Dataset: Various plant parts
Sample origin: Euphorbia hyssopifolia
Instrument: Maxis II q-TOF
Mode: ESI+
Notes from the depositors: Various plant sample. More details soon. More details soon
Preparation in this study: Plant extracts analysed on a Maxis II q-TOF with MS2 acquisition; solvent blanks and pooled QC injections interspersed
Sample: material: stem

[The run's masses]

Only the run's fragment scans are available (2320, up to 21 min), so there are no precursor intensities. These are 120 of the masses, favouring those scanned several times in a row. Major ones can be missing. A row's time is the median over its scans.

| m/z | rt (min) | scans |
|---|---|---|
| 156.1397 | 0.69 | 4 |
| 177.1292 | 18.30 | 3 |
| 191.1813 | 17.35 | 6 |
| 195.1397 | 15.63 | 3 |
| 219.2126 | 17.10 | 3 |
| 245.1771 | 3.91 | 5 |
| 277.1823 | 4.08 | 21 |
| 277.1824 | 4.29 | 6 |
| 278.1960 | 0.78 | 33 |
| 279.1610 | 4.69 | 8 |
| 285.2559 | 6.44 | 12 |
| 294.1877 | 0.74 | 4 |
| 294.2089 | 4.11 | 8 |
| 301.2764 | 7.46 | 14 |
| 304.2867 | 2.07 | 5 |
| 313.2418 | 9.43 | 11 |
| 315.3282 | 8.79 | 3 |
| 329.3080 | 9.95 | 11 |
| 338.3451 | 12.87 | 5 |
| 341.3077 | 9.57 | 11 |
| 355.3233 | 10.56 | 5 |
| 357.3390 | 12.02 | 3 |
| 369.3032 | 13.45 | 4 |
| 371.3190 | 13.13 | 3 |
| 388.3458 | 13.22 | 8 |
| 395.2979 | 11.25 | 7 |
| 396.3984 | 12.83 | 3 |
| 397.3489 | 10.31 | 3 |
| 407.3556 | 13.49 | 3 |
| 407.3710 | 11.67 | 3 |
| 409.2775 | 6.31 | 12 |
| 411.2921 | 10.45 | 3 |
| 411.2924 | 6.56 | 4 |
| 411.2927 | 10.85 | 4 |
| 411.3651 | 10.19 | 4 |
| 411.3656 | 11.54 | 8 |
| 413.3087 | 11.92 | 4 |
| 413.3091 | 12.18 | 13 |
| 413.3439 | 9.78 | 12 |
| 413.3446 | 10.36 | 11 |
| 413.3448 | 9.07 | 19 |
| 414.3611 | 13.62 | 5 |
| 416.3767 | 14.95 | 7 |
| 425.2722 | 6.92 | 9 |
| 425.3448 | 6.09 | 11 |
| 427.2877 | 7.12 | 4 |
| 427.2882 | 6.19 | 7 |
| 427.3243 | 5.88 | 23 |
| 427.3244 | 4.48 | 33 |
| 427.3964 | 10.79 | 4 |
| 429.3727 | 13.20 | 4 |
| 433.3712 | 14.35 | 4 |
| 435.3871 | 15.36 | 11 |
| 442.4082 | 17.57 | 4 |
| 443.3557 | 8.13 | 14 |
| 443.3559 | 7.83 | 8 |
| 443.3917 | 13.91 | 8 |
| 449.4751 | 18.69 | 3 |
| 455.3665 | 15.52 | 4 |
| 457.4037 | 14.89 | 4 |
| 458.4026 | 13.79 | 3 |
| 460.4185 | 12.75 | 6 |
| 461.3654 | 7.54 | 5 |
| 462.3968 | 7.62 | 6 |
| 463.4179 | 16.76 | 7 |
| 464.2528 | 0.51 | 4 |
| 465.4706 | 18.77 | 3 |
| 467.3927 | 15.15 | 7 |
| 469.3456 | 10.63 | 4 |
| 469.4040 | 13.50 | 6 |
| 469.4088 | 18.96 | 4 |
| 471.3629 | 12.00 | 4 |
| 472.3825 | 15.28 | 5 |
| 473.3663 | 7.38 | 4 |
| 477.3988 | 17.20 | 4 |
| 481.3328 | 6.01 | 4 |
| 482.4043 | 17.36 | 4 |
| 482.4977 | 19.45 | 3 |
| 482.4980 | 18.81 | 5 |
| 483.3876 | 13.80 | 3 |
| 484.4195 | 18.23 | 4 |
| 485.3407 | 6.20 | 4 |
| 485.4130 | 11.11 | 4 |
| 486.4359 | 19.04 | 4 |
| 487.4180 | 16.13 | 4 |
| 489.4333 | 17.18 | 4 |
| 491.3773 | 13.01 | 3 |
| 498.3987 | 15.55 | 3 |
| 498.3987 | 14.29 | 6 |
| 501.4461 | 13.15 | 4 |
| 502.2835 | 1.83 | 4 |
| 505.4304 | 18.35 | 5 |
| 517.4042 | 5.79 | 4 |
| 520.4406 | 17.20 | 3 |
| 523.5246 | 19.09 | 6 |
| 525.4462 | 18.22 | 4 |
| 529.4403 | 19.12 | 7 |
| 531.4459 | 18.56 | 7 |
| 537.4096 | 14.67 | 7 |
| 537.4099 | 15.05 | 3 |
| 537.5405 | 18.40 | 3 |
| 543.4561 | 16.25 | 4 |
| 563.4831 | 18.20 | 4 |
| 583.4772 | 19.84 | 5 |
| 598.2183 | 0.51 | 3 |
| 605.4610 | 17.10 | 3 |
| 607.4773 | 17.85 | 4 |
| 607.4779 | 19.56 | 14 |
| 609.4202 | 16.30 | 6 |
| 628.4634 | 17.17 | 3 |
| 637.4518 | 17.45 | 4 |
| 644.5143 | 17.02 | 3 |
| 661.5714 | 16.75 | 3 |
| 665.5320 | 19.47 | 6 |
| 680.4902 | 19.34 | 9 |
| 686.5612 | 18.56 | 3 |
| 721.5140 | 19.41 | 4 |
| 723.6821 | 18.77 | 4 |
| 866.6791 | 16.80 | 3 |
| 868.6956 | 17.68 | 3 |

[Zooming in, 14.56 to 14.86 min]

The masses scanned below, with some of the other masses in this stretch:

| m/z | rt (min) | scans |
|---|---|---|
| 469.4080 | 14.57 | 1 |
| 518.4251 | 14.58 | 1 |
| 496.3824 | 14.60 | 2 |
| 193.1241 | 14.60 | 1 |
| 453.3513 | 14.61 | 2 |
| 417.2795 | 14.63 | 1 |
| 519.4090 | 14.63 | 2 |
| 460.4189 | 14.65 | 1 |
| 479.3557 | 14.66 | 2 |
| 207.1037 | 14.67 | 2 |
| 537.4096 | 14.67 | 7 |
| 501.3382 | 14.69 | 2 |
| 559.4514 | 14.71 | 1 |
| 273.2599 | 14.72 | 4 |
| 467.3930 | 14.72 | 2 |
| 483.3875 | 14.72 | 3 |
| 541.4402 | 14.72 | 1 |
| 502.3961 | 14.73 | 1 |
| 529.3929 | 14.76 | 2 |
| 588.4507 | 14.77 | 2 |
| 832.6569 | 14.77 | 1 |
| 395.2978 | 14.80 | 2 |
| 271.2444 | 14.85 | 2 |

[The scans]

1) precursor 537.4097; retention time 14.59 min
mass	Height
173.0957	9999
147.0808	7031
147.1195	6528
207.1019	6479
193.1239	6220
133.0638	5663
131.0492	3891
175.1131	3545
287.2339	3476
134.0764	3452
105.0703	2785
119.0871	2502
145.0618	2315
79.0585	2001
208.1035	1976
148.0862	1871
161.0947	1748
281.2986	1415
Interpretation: Best ion formula, uncertain: C34H53N2O3+. This ion alone may not settle the call.

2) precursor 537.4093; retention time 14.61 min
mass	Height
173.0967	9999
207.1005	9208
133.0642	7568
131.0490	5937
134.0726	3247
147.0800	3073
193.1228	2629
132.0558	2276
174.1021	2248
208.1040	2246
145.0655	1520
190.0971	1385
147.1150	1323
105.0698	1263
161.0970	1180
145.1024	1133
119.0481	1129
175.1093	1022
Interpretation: Best ion formula, uncertain: C34H53N2O3+. This ion alone may not settle the call.
Assigned peaks: 105.0698: C8H9+; 119.0481: C8H7O+; 131.0490: C9H7O+; 133.0642: C9H9O+; 134.0726: C9H10O+•; 145.0655: C10H9O+; 147.0800: C10H11O+; 161.0970: C11H13O+; 173.0967: C12H13O+; 193.1228: C12H17O2+; 207.1005: C12H15O3+

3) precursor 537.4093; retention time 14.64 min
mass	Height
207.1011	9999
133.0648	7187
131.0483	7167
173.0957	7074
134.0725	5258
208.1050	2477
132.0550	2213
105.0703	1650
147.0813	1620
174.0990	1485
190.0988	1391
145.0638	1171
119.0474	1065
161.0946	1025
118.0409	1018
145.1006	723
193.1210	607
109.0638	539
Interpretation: Best ion formula, uncertain: C34H53N2O3+. This ion alone may not settle the call.
Assigned peaks: 105.0703: C8H9+; 109.0638: C7H9O+; 118.0409: C8H6O+•; 131.0483: C9H7O+; 133.0648: C9H9O+; 134.0725: C9H10O+•; 145.0638: C10H9O+; 145.1006: C11H13+; 147.0813: C10H11O+; 173.0957: C12H13O+; 190.0988: C12H14O2+•; 207.1011: C12H15O3+

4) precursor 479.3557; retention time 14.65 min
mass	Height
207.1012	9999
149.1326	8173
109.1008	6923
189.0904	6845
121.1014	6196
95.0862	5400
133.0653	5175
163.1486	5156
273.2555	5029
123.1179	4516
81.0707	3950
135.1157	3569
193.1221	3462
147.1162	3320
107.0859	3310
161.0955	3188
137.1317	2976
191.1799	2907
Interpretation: Likely formula C32H46O3 ([M+H]+, ion C32H47O3+).
Assigned peaks: 81.0707: C6H9+; 95.0862: C7H11+; 107.0859: C8H11+; 109.1008: C8H13+; 133.0653: C9H9O+; 137.1317: C10H17+; 161.0955: C11H13O+; 189.0904: C12H13O2+; 191.1799: C14H23+; 193.1221: C12H17O2+; 207.1012: C12H15O3+

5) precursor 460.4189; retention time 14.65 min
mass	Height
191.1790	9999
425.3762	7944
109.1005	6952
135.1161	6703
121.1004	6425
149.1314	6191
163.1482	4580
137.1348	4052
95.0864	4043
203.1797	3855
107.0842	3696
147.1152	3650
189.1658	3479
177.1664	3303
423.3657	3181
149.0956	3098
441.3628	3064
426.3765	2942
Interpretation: The ion is C30H54NO2+. This scan alone may not settle the call.

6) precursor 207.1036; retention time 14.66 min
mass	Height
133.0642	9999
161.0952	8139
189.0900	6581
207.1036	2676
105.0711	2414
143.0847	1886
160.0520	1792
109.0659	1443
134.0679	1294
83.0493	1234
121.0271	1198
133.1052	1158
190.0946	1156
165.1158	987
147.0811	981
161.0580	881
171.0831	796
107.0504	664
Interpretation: Best ion formula, uncertain: C12H15O3+. This spectrum alone may not be enough to confirm it.
Assigned peaks: 83.0493: C5H7O+; 133.0642: C9H9O+ loss of C3H6O2; 143.0847: C11H11+ loss of CH2O2 + H2O; 147.0811: C10H11O+ loss of C2H4O2; 160.0520: C10H8O2+•; 161.0952: C11H13O+ loss of CH2O2; 189.0900: C12H13O2+ loss of H2O; 207.1036: precursor

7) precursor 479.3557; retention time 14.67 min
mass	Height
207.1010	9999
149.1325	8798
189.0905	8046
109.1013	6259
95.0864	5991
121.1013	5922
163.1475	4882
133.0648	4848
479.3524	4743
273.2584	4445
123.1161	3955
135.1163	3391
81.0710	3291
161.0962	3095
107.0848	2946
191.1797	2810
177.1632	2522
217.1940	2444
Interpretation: Likely formula C32H46O3 ([M+H]+, ion C32H47O3+).
Assigned peaks: 95.0864: C7H11+; 107.0848: C8H11+; 109.1013: C8H13+; 133.0648: C9H9O+; 161.0962: C11H13O+; 177.1632: C13H21+; 189.0905: C12H13O2+; 191.1797: C14H23+; 207.1010: C12H15O3+; 217.1940: C16H25+; 273.2584: C20H33+; 479.3524: precursor

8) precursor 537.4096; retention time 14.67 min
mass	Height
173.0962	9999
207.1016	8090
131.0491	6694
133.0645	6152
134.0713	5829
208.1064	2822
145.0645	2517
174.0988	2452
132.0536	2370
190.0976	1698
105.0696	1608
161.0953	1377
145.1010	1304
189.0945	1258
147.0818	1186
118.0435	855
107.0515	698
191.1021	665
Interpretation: Best ion formula, uncertain: C34H53N2O3+. This ion alone may not settle the call.
Assigned peaks: 105.0696: C8H9+; 131.0491: C9H7O+; 133.0645: C9H9O+; 145.0645: C10H9O+; 145.1010: C11H13+; 161.0953: C11H13O+; 173.0962: C12H13O+; 207.1016: C12H15O3+

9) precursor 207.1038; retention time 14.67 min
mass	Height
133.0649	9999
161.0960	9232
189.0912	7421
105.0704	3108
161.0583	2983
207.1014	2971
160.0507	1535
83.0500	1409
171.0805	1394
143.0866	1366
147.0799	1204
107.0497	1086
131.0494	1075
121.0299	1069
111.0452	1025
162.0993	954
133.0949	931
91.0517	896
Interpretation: Likely formula C12H14O3 ([M+H]+, ion C12H15O3+).
Assigned peaks: 83.0500: C5H7O+; 105.0704: C8H9+; 107.0497: C7H7O+; 131.0494: C9H7O+ loss of C3H8O2; 133.0649: C9H9O+ loss of C3H6O2; 147.0799: C10H11O+ loss of C2H4O2; 161.0960: C11H13O+ loss of CH2O2; 171.0805: C12H11O+ loss of 2 H2O; 189.0912: C12H13O2+ loss of H2O; 207.1014: precursor

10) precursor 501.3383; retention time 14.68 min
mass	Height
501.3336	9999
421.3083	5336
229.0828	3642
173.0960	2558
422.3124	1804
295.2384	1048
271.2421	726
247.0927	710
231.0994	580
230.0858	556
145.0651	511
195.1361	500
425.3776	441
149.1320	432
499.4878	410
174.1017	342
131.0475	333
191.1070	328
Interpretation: Appears at about the same time as scan 4, and together they fit one molecule, C32H46O3, as [M+H]+ there and [M+Na]+ here. That would make the ion C32H46NaO3+.
Assigned peaks: 131.0475: C7H8NaO+; 145.0651: C10H9O+; 173.0960: C12H13O+; 191.1070: C12H15O2+; 195.1361: C10H20NaO2+; 229.0828: C12H14NaO3+; 231.0994: C12H16NaO3+; 271.2421: C20H31+; 501.3336: precursor

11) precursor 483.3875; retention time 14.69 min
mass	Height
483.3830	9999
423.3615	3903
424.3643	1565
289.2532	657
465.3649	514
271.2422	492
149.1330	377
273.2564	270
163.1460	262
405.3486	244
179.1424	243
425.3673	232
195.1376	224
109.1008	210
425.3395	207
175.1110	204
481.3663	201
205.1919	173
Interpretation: Likely formula C32H50O3 ([M+H]+, ion C32H51O3+).
Assigned peaks: 109.1008: C8H13+; 175.1110: C12H15O+; 179.1424: C12H19O+; 195.1376: C12H19O2+; 271.2422: C20H31+; 273.2564: C20H33+; 289.2532: C20H33O+; 423.3615: C30H47O+ loss of C2H4O2; 425.3395: C29H45O2+ loss of C3H6O; 483.3830: precursor

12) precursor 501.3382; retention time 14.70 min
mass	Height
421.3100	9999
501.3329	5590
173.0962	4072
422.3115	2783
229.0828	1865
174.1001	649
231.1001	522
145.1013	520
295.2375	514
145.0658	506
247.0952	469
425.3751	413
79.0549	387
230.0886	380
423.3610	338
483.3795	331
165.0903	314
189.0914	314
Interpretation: Comes out with scan 4, and together they fit one molecule, C32H46O3, as [M+H]+ there and [M+Na]+ here. The ion is then C32H46NaO3+.
Assigned peaks: 145.1013: C11H13+; 173.0962: C12H13O+; 229.0828: C12H14NaO3+; 231.1001: C12H16NaO3+; 421.3100: C29H41O2+ loss of C3H5NaO; 501.3329: precursor

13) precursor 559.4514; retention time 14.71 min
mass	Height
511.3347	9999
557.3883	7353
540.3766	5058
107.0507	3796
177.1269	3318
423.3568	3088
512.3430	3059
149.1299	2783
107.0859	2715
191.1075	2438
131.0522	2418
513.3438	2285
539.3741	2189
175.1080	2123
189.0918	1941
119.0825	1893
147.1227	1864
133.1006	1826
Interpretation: Low-mass fragments fit 133.1006 C10H13+, 107.0859 C8H11+. Formula: undetermined. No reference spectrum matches.

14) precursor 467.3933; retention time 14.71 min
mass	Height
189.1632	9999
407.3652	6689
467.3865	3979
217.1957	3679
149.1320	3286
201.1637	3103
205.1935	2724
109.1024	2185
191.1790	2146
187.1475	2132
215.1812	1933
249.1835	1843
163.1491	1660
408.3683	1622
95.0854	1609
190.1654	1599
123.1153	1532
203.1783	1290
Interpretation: The ion is C32H51O2+.
Assigned peaks: 95.0854: C7H11+; 187.1475: C14H19+; 189.1632: C14H21+; 191.1790: C14H23+; 201.1637: C15H21+; 217.1957: C16H25+; 407.3652: C30H47+ loss of C2H4O2; 467.3865: precursor

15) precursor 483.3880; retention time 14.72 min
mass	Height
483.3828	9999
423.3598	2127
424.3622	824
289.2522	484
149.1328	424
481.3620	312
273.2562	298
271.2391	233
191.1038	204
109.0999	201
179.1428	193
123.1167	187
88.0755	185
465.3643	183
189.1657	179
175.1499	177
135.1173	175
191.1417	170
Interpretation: The ion is C32H51O3+. This scan alone may not settle the call.

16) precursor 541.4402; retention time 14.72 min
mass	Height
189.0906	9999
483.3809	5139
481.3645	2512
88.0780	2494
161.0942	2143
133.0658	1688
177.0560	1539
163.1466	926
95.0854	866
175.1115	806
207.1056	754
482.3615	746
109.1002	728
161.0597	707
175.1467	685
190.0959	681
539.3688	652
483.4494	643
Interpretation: Best ion formula, uncertain: C34H57N2O3+.
Assigned peaks: 95.0854: C7H11+; 109.1002: C8H13+; 161.0597: C10H9O2+; 175.1115: C12H15O+; 189.0906: C12H13O2+; 482.3615: C31H48NO3+ loss of C3H9N; 483.3809: C32H51O3+ loss of C2H6N2

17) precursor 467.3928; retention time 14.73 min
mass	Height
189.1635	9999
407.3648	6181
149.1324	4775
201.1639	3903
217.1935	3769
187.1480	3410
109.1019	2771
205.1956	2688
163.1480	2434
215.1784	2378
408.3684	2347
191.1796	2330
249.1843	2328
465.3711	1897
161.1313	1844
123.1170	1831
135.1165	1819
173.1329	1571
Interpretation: The ion is C32H51O2+.
Assigned peaks: 109.1019: C8H13+; 173.1329: C13H17+; 187.1480: C14H19+; 189.1635: C14H21+; 191.1796: C14H23+; 201.1639: C15H21+; 205.1956: C15H25+; 215.1784: C16H23+; 249.1843: C16H25O2+

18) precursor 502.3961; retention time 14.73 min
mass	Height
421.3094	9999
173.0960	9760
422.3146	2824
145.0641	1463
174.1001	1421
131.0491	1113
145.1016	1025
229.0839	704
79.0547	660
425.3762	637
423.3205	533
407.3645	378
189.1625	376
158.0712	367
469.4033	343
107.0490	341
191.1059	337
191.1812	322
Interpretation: Low-mass fragments fit 145.1016 C11H13+, 79.0547 C6H7+. Formula: undetermined. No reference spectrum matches.

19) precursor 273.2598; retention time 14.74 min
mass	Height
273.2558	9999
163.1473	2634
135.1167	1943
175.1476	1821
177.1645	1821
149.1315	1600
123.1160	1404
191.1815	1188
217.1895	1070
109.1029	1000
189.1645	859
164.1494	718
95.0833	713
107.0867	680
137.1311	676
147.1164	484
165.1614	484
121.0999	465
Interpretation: Candidate ion formulas, none certain: C20H33+ 0.48. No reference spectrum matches.

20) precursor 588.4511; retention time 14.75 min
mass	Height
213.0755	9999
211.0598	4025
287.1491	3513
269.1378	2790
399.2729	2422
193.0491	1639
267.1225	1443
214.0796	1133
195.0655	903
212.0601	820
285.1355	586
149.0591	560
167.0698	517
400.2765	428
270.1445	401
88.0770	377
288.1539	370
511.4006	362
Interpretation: Likely formula C32H58O8 ([M+NH4]+, ion C32H62NO8+).
Assigned peaks: 149.0591: C9H9O2+; 167.0698: C9H11O3+; 193.0491: C10H9O4+; 195.0655: C10H11O4+; 211.0598: C10H11O5+; 213.0755: C10H13O5+; 267.1225: C14H19O5+; 269.1378: C14H21O5+; 287.1491: C14H23O6+; 399.2729: C22H39O6+
Structure candidates for C32H58O8 [M+NH4]+, most likely first: tris(2-ethylhexyl) 2-acetyloxypropane-1,2,3-tricarboxylate, CCCCC(CC)COC(=O)CC(CC(=O)OCC(CC)CCCC)(OC(C)=O)C(=O)OCC(CC)CCCC 29%; not listed 71%

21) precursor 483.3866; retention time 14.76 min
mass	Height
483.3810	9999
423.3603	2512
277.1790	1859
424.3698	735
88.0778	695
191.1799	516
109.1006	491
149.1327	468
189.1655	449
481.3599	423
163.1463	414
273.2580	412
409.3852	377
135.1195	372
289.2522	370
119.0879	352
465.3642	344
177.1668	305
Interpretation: Likely formula C32H50O3 ([M+H]+, ion C32H51O3+).
Assigned peaks: 109.1006: C8H13+; 191.1799: C14H23+; 273.2580: C20H33+; 277.1790: C17H25O3+; 289.2522: C20H33O+; 423.3603: C30H47O+ loss of C2H4O2; 424.3698: C30H48O+•; 483.3810: precursor

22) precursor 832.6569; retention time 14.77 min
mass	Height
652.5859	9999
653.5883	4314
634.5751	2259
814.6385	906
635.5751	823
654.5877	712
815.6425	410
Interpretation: Likely formula C46H89NO11 ([M+H]+, ion C46H90NO11+).
Assigned peaks: 634.5751: C40H76NO4+; 635.5751: C44H75O2+; 652.5859: C40H78NO5+; 814.6385: C46H88NO10+ loss of H2O

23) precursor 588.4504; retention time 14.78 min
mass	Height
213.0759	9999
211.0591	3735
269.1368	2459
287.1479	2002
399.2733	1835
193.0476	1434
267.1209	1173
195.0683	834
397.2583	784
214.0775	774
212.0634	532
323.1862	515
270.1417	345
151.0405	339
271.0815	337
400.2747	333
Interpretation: Likely formula C32H58O8 ([M+NH4]+, ion C32H62NO8+).
Assigned peaks: 211.0591: C10H11O5+; 213.0759: C10H13O5+; 287.1479: C14H23O6+; 323.1862: C18H27O5+; 399.2733: C22H39O6+
Structure candidates for C32H58O8 [M+NH4]+, most likely first: tris(2-ethylhexyl) 2-acetyloxypropane-1,2,3-tricarboxylate, CCCCC(CC)COC(=O)CC(CC(=O)OCC(CC)CCCC)(OC(C)=O)C(=O)OCC(CC)CCCC 29%; not listed 71%

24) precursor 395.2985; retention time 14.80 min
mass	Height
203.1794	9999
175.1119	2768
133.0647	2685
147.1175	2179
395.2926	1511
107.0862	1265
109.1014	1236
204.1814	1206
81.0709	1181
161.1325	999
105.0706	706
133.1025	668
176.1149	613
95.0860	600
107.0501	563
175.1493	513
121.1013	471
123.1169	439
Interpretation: Best ion formula, uncertain: C27H39O2+.
Assigned peaks: 95.0860: C7H11+; 105.0706: C8H9+; 107.0862: C8H11+; 109.1014: C8H13+; 133.0647: C9H9O+; 161.1325: C12H17+; 175.1119: C12H15O+; 395.2926: precursor

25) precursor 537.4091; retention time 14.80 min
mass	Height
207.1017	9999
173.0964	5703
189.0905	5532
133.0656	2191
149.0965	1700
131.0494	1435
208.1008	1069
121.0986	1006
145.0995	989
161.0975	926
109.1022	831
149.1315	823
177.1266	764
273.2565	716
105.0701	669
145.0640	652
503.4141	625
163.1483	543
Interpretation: Low-mass fragments fit 149.0965 C10H13O+, 105.0701 C8H9+. Formula: undetermined. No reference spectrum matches.

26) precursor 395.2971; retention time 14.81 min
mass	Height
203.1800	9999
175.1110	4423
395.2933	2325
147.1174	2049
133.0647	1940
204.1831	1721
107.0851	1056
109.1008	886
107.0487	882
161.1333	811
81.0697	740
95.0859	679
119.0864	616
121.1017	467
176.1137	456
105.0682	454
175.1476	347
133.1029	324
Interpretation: Best ion formula, uncertain: C27H39O2+.
Assigned peaks: 81.0697: C6H9+; 95.0859: C7H11+; 107.0487: C7H7O+; 107.0851: C8H11+; 109.1008: C8H13+; 119.0864: C9H11+; 133.0647: C9H9O+; 161.1333: C12H17+; 175.1110: C12H15O+; 395.2933: precursor

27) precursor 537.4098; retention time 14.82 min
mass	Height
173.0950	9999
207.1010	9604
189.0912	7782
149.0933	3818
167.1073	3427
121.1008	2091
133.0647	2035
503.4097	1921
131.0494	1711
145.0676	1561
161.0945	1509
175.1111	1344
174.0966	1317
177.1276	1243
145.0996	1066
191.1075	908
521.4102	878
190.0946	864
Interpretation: Best ion formula, uncertain: C34H53N2O3+. This ion alone may not settle the call.
Assigned peaks: 131.0494: C9H7O+; 133.0647: C9H9O+; 167.1073: C10H15O2+; 175.1111: C12H15O+; 177.1276: C12H17O+; 189.0912: C12H13O2+; 191.1075: C12H15O2+; 207.1010: C12H15O3+

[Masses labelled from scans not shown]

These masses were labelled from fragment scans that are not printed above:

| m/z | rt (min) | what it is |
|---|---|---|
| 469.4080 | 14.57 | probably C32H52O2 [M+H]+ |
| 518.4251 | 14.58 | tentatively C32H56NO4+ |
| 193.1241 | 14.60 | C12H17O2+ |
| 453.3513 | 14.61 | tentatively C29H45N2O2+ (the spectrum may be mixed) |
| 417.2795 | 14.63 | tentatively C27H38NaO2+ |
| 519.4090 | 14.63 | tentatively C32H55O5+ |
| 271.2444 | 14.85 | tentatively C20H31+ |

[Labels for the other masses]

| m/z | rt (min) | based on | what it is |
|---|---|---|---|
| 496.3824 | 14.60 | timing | probably [M+NH4]+ of the molecule that gives 479.3557 (C32H46O3) |
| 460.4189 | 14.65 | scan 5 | probably C30H54NO2+ |
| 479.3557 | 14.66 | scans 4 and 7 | probably C32H46O3 [M+H]+ |
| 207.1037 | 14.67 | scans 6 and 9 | probably C12H14O3 [M+H]+ |
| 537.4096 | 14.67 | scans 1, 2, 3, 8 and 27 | tentatively C34H53N2O3+ |
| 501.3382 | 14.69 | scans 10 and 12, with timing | probably [M+Na]+ of the molecule that gives 479.3557 (C32H46O3) |
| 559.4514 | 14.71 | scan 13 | unlabelled |
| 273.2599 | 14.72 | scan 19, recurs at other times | unlabelled (perhaps background, or a peak's tail) |
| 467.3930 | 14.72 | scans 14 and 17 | C32H51O2+ |
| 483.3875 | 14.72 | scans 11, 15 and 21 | probably C32H50O3 [M+H]+ |
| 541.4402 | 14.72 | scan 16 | tentatively C34H57N2O3+ |
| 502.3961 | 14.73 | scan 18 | unlabelled |
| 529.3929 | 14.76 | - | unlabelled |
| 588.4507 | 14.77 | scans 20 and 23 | probably C32H58O8 [M+NH4]+ |
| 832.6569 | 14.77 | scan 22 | probably C46H89NO11 [M+H]+ |
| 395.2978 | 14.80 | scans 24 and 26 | tentatively C27H39O2+ |

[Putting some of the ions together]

- At 14.66 min, 3 masses probably come from one molecule, C32H46O3: 479.3557 [M+H]+, 501.3382 [M+Na]+ and 496.3824 [M+NH4]+.